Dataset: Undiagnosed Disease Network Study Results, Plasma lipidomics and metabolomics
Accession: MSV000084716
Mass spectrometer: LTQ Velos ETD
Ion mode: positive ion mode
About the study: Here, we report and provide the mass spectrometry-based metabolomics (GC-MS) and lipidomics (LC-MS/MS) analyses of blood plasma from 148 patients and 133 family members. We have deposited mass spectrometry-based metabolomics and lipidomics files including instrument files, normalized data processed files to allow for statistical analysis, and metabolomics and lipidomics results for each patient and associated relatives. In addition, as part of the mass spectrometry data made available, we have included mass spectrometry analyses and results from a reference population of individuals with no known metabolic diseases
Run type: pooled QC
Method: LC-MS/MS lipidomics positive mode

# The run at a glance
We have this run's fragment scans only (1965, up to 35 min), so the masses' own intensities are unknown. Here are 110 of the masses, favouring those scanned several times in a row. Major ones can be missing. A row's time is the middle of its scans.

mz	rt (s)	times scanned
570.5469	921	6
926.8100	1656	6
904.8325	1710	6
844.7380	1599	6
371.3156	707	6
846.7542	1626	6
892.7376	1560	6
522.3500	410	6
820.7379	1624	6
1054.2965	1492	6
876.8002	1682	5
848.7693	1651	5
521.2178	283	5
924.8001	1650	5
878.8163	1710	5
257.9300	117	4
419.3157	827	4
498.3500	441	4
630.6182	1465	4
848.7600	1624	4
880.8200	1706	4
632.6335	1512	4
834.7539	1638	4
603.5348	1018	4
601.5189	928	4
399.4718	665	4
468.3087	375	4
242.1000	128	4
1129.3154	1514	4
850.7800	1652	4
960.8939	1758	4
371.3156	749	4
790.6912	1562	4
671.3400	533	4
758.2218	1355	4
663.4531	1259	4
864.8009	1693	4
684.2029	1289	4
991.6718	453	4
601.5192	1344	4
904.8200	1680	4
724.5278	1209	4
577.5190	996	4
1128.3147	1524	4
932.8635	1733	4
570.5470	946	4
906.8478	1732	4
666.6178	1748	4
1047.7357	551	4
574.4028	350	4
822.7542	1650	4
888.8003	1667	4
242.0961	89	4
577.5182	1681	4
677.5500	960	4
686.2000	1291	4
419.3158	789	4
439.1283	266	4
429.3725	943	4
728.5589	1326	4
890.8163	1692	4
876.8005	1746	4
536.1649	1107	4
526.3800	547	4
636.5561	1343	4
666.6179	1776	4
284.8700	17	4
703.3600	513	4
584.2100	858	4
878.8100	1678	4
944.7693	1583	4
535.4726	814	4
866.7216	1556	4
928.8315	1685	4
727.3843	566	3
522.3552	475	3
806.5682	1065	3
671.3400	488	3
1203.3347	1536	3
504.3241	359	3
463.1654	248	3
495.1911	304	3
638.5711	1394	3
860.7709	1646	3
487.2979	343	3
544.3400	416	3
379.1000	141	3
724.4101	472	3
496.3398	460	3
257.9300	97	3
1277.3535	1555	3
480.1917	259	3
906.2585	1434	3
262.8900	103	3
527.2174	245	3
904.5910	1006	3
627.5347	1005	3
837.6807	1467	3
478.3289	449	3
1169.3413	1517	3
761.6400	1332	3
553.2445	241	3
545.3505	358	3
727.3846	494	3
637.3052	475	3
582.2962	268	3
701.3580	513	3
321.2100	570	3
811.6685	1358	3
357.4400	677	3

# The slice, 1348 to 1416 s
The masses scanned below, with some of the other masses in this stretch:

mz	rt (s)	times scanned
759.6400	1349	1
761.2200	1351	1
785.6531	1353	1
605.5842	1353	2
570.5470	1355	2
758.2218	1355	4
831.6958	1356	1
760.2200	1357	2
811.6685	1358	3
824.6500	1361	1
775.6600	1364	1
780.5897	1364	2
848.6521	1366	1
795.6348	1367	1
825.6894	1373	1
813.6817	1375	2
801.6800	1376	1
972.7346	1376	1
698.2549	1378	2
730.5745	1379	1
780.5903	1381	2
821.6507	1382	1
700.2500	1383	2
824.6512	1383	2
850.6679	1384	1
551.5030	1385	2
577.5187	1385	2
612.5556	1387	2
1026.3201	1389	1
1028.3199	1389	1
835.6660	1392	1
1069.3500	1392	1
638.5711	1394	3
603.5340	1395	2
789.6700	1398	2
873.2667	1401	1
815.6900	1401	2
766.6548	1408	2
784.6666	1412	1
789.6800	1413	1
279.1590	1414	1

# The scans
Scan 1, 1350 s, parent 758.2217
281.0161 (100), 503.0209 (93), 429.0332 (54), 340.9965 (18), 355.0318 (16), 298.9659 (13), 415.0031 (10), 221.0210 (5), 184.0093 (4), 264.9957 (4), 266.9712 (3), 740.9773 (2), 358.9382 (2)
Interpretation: Likely siloxane background ion. This scan alone may not settle the call.

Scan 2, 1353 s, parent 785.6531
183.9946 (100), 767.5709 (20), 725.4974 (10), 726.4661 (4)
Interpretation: Best ion formula, uncertain: C45H90N2O6P+.

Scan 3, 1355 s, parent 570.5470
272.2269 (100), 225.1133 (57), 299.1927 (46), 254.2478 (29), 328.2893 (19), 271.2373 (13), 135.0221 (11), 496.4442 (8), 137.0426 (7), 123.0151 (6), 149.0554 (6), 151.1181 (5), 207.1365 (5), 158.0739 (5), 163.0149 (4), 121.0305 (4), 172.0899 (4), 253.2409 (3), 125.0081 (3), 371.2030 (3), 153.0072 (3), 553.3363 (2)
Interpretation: Best ion formula, uncertain: C35H72NO4+. This scan alone may not settle the call. Much of the strong signal is not assigned to this ion.

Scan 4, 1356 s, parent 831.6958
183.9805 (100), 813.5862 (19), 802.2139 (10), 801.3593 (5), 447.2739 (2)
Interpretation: Best ion formula, uncertain: C47H96N2O7P+. This scan alone may not settle the call.

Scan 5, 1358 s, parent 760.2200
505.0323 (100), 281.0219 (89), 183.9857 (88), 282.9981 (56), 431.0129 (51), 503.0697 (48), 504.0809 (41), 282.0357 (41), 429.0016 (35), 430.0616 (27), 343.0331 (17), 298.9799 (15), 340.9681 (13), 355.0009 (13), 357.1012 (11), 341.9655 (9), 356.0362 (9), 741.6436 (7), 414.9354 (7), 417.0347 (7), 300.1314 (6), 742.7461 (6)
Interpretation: Likely siloxane background ion. This scan alone may not settle the call.

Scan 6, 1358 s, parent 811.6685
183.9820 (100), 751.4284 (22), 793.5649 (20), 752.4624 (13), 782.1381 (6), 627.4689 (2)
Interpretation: Composition C47H92N2O6P+; not identified further. This scan alone may not settle the call. Much of the strong signal is not assigned to this ion.

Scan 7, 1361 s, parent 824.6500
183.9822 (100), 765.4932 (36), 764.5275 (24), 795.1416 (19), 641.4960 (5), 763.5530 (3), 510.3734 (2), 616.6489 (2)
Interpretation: Composition C48H91NO7P+; not identified further. This scan alone may not settle the call. Much of the strong signal is not assigned to this ion.

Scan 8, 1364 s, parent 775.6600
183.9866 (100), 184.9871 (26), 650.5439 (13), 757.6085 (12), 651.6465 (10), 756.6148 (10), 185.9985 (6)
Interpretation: Best ion formula, uncertain: C44H90N2O6P+. The selected precursor is its M+2 isotope peak.

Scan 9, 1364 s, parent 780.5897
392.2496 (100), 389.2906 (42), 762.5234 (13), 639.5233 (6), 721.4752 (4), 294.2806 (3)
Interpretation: Best ion formula, uncertain: C45H83NO7P+.

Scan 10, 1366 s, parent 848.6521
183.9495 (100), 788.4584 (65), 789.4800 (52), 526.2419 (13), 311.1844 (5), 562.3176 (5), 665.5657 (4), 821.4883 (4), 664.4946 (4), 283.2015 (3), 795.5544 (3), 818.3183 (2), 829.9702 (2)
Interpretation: Best ion formula, uncertain: C50H91NO7P+. This scan alone may not settle the call. Much of the strong signal is not assigned to this ion.

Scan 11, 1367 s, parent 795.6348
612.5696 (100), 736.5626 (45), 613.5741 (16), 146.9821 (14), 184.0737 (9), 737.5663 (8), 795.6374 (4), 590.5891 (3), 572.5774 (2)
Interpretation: Mass differences fit C3H9N to 736.5626. Likely formula C44H89N2O6P ([M+Na]+, ion C44H89N2NaO6P+). Likely class: Sphingolipids.

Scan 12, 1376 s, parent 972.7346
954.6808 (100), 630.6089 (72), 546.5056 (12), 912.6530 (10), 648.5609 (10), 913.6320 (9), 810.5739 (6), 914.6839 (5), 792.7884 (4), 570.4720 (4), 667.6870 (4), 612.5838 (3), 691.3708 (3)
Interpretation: Best ion formula, uncertain: C54H102NO13+.

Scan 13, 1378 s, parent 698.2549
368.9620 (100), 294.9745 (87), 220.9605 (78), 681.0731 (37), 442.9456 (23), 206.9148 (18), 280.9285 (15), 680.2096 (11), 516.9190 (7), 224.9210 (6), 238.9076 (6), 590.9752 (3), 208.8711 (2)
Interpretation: Likely siloxane background ion. This scan alone may not settle the call.

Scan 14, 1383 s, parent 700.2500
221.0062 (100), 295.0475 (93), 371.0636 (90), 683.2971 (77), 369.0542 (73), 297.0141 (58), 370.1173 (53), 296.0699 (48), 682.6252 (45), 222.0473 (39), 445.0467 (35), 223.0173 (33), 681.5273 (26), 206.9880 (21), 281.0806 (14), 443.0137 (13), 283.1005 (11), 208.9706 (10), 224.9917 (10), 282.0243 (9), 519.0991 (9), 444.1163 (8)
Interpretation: Likely siloxane background ion. This scan alone may not settle the call.

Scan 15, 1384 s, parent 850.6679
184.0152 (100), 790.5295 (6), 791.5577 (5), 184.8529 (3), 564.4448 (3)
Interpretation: Likely formula C50H92NO7P ([M+H]+, ion C50H93NO7P+). This scan alone may not settle the call.

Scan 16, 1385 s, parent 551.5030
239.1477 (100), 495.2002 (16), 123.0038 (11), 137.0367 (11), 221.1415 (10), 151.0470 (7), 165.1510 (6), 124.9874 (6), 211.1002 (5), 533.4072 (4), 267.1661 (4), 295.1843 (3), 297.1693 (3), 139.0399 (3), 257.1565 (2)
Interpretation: Composition C35H67O4+; not identified further. This scan alone may not settle the call. Much of the strong signal is not assigned to this ion.

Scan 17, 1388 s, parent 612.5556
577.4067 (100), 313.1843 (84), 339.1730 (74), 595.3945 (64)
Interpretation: Best ion formula, uncertain: C37H74NO5+. Much of the strong signal is not assigned to this ion.

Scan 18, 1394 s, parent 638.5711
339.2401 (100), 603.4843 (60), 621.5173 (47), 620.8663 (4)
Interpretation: Best ion formula, uncertain: C39H76NO5+. This scan alone may not settle the call. Much of the strong signal is not assigned to this ion.

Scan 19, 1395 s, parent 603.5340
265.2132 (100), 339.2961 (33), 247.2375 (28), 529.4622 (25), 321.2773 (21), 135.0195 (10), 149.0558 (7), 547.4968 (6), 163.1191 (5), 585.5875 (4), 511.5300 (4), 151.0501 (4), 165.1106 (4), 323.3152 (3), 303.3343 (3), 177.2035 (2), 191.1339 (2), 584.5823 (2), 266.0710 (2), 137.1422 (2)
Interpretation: Best ion formula, uncertain: C39H71O4+. Much of the strong signal is not assigned to this ion.

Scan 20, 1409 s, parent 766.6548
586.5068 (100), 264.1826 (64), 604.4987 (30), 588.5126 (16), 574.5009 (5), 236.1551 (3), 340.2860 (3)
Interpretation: Composition C46H88NO7+; not identified further. This scan alone may not settle the call.

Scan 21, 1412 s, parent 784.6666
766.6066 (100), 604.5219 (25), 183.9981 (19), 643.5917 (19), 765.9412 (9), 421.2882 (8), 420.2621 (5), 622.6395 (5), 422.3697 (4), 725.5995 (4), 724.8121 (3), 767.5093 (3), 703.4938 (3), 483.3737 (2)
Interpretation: Composition C46H90NO8+; not identified further. This scan alone may not settle the call. Much of the strong signal is not assigned to this ion.

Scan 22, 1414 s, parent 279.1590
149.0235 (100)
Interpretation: Likely formula C16H22O4 ([M+H]+, ion C16H23O4+). Likely class: Benzene and substituted derivatives.
Structure candidates for C16H22O4 [M+H]+, most likely first:
- 0.27 Dibutyl phthalate, CCCCOC(=O)c1ccccc1C(=O)OCCCC
- 0.05 Diisobutyl phthalate, CC(C)COC(=O)c1ccccc1C(=O)OCC(C)C
- 0.04 Octyl hydrogen phthalate, CCCCCCCCOC(=O)c1ccccc1C(=O)O
- 0.64 something else

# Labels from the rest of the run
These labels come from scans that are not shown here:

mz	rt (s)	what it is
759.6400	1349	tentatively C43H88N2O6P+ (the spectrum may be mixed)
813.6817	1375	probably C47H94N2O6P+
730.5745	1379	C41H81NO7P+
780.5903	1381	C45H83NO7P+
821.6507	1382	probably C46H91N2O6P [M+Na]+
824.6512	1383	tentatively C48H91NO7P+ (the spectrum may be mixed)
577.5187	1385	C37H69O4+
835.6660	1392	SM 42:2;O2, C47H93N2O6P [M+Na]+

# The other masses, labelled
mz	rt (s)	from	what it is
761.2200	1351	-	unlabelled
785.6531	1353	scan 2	tentatively C45H90N2O6P+
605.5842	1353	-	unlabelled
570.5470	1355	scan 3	tentatively C35H72NO4+ (the spectrum may be mixed)
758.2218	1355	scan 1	probably a siloxane background ion
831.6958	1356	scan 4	tentatively C47H96N2O7P+
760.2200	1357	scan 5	probably a siloxane background ion
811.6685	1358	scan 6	probably C47H92N2O6P+ (the spectrum may be mixed)
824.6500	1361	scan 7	probably C48H91NO7P+ (the spectrum may be mixed)
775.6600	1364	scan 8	perhaps an isotope peak of C44H90N2O6P+
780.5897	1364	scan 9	tentatively C45H83NO7P+
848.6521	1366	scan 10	tentatively C50H91NO7P+ (the spectrum may be mixed)
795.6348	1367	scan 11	probably C44H89N2O6P [M+Na]+
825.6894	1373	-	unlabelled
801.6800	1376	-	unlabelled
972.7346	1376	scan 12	tentatively C54H102NO13+
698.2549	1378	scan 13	probably a siloxane background ion
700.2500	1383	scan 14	probably a siloxane background ion
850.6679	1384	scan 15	probably C50H92NO7P [M+H]+
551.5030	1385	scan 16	probably C35H67O4+ (the spectrum may be mixed)
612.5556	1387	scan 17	tentatively C37H74NO5+ (the spectrum may be mixed)
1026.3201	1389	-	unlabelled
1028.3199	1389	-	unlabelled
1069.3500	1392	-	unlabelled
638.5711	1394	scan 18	tentatively C39H76NO5+ (the spectrum may be mixed)
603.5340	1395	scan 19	tentatively C39H71O4+ (the spectrum may be mixed)
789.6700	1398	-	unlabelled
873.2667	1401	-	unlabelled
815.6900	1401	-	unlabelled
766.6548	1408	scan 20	probably C46H88NO7+
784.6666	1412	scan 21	probably C46H90NO8+ (the spectrum may be mixed)
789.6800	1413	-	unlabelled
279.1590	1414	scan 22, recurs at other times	probably C16H22O4 [M+H]+ (perhaps background, or a peak's tail)